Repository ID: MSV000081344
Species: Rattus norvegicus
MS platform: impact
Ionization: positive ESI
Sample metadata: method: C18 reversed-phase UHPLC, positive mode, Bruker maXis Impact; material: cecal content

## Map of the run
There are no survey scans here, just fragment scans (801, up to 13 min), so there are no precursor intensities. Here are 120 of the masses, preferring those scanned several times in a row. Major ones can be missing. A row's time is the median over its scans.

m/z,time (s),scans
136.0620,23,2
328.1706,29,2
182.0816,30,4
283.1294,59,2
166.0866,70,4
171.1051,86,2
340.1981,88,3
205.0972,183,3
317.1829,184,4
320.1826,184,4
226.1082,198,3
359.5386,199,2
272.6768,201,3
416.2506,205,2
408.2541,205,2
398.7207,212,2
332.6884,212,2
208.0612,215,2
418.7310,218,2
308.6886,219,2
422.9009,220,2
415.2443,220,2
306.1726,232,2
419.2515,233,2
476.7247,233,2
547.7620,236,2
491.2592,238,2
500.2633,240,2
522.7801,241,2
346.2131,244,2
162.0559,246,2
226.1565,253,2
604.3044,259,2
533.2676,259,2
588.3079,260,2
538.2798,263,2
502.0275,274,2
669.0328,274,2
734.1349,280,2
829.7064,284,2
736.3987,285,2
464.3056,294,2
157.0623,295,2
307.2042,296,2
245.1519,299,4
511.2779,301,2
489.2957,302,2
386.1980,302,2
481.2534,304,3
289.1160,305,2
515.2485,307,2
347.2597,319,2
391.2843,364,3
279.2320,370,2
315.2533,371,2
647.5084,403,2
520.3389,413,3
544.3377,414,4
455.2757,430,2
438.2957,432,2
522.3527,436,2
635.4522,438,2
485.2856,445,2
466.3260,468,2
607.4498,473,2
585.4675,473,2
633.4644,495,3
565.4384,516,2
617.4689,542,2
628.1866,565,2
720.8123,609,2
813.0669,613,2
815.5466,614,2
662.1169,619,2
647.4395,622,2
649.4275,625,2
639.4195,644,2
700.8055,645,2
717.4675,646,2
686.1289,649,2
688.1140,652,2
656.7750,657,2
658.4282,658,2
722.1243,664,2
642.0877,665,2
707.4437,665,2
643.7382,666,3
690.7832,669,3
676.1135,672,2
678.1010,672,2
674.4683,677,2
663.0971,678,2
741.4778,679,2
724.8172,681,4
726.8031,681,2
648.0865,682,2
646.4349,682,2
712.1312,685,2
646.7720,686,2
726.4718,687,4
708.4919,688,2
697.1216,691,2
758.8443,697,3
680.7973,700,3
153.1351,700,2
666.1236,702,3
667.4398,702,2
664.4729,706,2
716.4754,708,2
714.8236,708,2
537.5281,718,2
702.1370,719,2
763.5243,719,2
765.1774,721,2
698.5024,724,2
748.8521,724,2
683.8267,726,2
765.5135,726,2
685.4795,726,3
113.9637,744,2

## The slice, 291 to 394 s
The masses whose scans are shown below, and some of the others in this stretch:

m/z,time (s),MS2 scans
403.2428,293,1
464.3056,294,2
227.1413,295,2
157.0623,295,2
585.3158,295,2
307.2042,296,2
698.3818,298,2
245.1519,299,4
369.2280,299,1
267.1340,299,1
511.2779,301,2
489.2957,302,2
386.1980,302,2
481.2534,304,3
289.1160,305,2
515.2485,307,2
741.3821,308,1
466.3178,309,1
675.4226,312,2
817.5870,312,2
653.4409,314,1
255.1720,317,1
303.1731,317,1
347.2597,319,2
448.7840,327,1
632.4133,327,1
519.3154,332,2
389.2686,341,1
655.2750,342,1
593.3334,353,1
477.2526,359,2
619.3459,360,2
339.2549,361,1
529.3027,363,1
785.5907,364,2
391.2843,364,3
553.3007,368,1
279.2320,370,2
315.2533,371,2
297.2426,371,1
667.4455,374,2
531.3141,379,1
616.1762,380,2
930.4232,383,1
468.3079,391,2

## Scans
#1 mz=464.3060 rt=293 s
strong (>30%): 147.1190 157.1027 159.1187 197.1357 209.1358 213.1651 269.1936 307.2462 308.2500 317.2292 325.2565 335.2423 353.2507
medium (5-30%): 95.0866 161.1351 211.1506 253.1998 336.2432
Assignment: Ion formula C26H42NO6+; adduct and structure open. Confidence 1.00. Class: Steroids and steroid derivatives.

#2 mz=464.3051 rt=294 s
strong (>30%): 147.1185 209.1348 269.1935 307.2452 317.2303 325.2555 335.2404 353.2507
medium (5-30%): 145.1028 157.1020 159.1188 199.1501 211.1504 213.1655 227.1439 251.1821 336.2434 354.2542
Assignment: Fragments: 353.2507 C24H33O2+, 325.2555 C23H33O+, 317.2303 C17H33O5+. Ion formula C26H42NO6+; adduct and structure open. Confidence 1.00.

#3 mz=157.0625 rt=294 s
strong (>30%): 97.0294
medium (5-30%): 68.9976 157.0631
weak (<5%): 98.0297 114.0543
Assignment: Ion formula C6H9N2O3+; adduct and structure open. Confidence 1.00. Class: Diazines. May be an in-source fragment.

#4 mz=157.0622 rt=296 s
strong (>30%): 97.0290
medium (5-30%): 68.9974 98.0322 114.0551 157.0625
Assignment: Ion formula C6H9N2O3+; adduct and structure open. May be an in-source fragment. Confidence 1.00.

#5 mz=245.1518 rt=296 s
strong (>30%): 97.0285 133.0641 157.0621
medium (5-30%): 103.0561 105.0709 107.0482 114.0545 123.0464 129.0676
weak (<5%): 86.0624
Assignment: Ion formula C11H21N2O4+; adduct and structure open. Confidence 0.99.

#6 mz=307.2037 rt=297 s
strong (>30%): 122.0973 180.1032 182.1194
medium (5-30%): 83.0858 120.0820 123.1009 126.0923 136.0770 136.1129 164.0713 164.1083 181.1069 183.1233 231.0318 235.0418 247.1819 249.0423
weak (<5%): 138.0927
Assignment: Losses from the precursor: C2H4O2 to 247.1819. Low-mass fragments fit 136.1129 C9H14N+, 122.0973 C8H12N+, 83.0858 C6H11+.

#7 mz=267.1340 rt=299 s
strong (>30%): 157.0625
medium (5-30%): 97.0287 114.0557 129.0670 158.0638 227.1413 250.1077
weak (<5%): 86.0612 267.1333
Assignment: Tentatively 2-(carbamoylcarbamoyl)-2-ethyl-3-methylhexanoic acid, CCCC(C)C(CC)(C(=O)O)C(=O)NC(N)=O (C11H20N2O4, [M+Na]+). Confidence 0.59. Class: Carboxylic acids and derivatives. This ion alone may not settle the call.

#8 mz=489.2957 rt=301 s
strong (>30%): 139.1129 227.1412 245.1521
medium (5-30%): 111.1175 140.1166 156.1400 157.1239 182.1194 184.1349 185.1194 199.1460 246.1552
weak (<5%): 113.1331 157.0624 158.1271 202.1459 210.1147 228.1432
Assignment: Elutes with scan 7, and the two masses fit one molecule, C11H20N2O4, as [M+Na]+ there and [2M+H]+ here. That would make the ion C22H41N4O8+.

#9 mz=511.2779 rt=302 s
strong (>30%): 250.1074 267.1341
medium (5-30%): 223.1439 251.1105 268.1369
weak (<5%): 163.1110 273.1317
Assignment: Appears at about the same time as scan 7, and together they fit one molecule, C11H20N2O4, as [M+Na]+ there and [2M+Na]+ here. The ion is then C22H40N4NaO8+.

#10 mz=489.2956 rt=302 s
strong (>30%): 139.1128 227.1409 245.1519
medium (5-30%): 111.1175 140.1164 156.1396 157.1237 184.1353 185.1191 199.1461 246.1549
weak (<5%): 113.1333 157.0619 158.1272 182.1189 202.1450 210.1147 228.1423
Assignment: Comes out with scan 7, and the two masses fit one molecule, C11H20N2O4, as [M+Na]+ there and [2M+H]+ here. So this ion is probably C22H41N4O8+.

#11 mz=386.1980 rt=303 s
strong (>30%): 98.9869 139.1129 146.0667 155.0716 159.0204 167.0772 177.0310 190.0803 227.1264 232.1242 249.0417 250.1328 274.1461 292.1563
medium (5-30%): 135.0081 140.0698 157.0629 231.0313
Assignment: No confident match or formula.

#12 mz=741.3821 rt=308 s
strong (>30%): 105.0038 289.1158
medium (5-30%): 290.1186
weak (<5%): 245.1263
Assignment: No annotation.

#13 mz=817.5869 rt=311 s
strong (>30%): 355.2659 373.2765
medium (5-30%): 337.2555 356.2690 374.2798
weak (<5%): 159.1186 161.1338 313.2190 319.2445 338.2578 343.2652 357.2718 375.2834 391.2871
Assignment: Neutral formula C24H40O5 ([2M+H]+); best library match Muricholic acid, SMILES OC1CCC2(C)C(C1)C(O)C(O)C1C3CCC(C(C)CCC(=O)O)C3(C)CCC12. Ambiguous: 1beta,3alpha,7alpha-Trihydroxy-5beta-cholan-24-oic Acid (CC(CCC(=O)O)C1CCC2C3C(O)CC4CC(O)CC(O)C4(C)C3CCC12C) fits too. Belongs to Lipids and lipid-like molecules / Steroids and steroid derivatives.

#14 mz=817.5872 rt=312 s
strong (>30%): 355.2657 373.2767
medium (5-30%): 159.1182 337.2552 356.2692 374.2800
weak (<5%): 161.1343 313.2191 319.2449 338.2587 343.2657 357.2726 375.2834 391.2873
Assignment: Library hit: Muricholic acid; C24H40O5; [2M+H]+; CC(CCC(=O)O)C1CCC2C3C(O)C(O)C4CC(O)CCC4(C)C3CCC12C. Could also be 1beta,3alpha,7alpha-Trihydroxy-5beta-cholan-24-oic Acid (CC(CCC(=O)O)C1CCC2C3C(O)CC4CC(O)CC(O)C4(C)C3CCC12C). Belongs to Lipids and lipid-like molecules > Steroids and steroid derivatives.

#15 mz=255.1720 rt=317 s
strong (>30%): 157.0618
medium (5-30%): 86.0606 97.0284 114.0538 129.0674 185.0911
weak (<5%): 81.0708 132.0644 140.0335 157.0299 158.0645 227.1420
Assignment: C13H23N2O3+; most likely C13H22N2O3 as [M+H]+. No structure assigned. Confidence 0.96. Class: Diazines.
Possible structures for C13H22N2O3 [M+H]+ (probability): 1,5-diethyl-5-pentan-2-yl-1,3-diazinane-2,4,6-trione, CCCC(C)C1(CC)C(=O)NC(=O)N(CC)C1=O: 0.13; 5,5-diethyl-1-pentan-3-yl-1,3-diazinane-2,4,6-trione, CCC(CC)N1C(=O)NC(=O)C(CC)(CC)C1=O: 0.04; something else: 0.83

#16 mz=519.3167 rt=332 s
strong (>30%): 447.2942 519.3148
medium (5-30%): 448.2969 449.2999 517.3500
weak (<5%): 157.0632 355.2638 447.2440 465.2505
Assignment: C24H48NaO10+; most likely C24H48O10 as [M+Na]+. No structure assigned. Confidence 0.82. Class: Carboxylic acids and derivatives.
Possible structures for C24H48O10 [M+Na]+ (probability): CC(O)COC(C)COC(C)COC(C)COC(C)COC(C)COC(C)COCCC(=O)O: 0.22; CC(O)COC(C)COC(C)COC(C)COC(C)COC(C)COC(C)COC(C)C(=O)O (in silico): 0.04; CCCCCCCOCCOCCOCCOCCOCCOCCOCCOCCC(=O)O: 0.03; CC(CO)OCC(C)OCC(C)OCC(C)OCC(C)OCC(C)OCC(C)OCCC(=O)O (in silico): 0.03; something else: 0.68

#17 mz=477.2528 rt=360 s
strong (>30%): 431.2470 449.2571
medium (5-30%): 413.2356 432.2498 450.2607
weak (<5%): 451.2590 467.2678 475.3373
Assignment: Tentative formulas, best first: C26H37O8+ 0.12. Losses from the precursor: CO to 449.2571, CH2O2 to 431.2470.

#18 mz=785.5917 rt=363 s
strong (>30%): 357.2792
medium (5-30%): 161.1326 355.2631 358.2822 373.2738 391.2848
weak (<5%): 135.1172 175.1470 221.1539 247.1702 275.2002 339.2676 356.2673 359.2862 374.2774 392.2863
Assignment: Fragment formulas: 391.2848 C24H39O4+, 373.2738 C24H37O3+, 357.2792 C24H37O2+, 355.2631 C24H35O2+, 339.2676 C24H35O+, 161.1326 C12H17+. Ion formula C48H81O8+; adduct and structure open. Confidence 1.00. Class: Steroids and steroid derivatives.

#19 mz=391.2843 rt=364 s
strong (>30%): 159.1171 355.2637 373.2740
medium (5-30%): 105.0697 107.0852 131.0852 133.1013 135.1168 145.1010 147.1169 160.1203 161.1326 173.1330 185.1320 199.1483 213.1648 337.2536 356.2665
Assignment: Ion formula C24H39O4+; adduct and structure open. Confidence 1.00. Class: Steroids and steroid derivatives. May be an in-source fragment.

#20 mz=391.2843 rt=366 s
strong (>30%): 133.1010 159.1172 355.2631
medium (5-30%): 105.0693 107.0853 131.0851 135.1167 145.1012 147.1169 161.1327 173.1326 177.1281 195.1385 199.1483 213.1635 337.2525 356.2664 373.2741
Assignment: Best ion formula, uncertain: C24H39O4+. May be an in-source fragment. Confidence 0.80.

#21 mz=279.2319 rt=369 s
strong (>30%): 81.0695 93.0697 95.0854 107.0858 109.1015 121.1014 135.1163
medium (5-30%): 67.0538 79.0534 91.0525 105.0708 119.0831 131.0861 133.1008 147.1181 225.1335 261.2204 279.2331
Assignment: Ion formula C18H31O2+; adduct and structure open. Confidence 1.00.

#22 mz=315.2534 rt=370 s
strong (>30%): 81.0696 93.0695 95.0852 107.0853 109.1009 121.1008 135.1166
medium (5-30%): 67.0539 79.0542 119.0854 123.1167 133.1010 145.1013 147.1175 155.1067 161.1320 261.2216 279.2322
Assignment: C18H35O4+; most likely C18H34O4 as [M+H]+. No structure assigned. Confidence 0.86.
Possible structures for C18H34O4 [M+H]+ (probability): 18-hydroxy-(9,10)-epoxy-octadecanoate, O=C(O)CCCCCCCC1OC1CCCCCCCCO: 0.11; something else: 0.89

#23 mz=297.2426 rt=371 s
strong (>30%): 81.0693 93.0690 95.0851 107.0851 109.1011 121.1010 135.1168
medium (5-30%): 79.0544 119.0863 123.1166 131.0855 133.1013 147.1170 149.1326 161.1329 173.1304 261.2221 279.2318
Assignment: Comes out with scan 22, and together they fit one molecule, C18H34O4, as [M+H]+ there and [M+H-H2O]+ here. From this scan alone: Tentatively the lipid FA 18:2;O (C18H32O3, [M+H]+). Confidence 0.55.

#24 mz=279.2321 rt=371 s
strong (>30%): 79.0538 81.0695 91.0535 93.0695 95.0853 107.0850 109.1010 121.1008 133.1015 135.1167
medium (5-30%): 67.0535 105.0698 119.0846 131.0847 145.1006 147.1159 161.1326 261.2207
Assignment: Appears at about the same time as scan 23, and together they fit one molecule, C18H32O3, as [M+H]+ there and [M+H-H2O]+ here. So this ion is probably C18H31O2+.

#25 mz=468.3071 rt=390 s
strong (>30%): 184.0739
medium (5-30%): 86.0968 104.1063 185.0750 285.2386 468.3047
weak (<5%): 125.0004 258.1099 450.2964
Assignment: LPC 14:0, C22H46NO7P, [M+H]+; lysophosphatidylcholine by its class-specific fragments. Branching and the place of the chain on the backbone are not determined.

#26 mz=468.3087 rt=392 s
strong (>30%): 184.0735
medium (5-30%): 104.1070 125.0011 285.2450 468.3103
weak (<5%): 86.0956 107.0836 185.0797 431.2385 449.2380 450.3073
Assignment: LPC 14:0, C22H46NO7P, [M+H]+; lysophosphatidylcholine by its class-specific fragments.

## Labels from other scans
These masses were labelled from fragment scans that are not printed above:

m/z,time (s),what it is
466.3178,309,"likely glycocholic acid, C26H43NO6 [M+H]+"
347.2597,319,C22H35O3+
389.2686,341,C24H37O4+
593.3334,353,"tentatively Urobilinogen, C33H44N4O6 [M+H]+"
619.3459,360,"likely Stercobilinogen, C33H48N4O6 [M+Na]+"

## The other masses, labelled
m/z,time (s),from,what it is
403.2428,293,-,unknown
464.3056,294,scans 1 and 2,C26H42NO6+
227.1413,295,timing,probably [M+H-H2O]+ of the molecule that gives 267.1340 (C11H20N2O4)
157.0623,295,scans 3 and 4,C6H9N2O3+
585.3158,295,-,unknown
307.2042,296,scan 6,unknown
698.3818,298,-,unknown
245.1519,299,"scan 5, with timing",probably [M+H]+ of the molecule that gives 267.1340 (C11H20N2O4)
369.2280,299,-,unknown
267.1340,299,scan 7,"tentatively 2-(carbamoylcarbamoyl)-2-ethyl-3-methylhexanoic acid, C11H20N2O4 [M+Na]+"
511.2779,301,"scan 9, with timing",probably [2M+Na]+ of the molecule that gives 267.1340 (C11H20N2O4)
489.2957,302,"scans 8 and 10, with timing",probably [2M+H]+ of the molecule that gives 267.1340 (C11H20N2O4)
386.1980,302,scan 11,unknown
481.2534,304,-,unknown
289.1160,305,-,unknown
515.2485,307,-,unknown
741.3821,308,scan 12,unknown
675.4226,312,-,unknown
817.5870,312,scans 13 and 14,"putatively Muricholic acid or an isomer, C24H40O5 [2M+H]+"
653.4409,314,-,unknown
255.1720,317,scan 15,probably C13H22N2O3 [M+H]+
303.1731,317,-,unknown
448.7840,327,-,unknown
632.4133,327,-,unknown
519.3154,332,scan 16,probably C24H48O10 [M+Na]+
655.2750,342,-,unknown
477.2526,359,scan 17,unknown
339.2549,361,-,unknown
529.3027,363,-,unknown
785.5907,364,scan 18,C48H81O8+
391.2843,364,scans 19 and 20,C24H39O4+
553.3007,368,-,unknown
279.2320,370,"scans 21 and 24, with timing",probably [M+H-H2O]+ of the molecule that gives 297.2426 (tentatively FA 18:2;O)
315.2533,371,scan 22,probably C18H34O4 [M+H]+
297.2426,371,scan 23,"tentatively FA 18:2;O, C18H32O3 [M+H]+"
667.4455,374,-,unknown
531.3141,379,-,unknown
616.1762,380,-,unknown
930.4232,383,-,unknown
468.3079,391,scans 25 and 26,"LPC 14:0, C22H46NO7P [M+H]+"

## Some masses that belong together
- At 299 s, 5 masses probably come from one molecule, tentatively 2-(carbamoylcarbamoyl)-2-ethyl-3-methylhexanoic acid (C11H20N2O4): 267.1340 [M+Na]+, 245.1519 [M+H]+, 227.1413 [M+H-H2O]+, 489.2957 [2M+H]+ and 511.2779 [2M+Na]+.
- At 371 s, 2 masses probably come from one molecule, tentatively FA 18:2;O (C18H32O3): 297.2426 [M+H]+ and 279.2320 [M+H-H2O]+.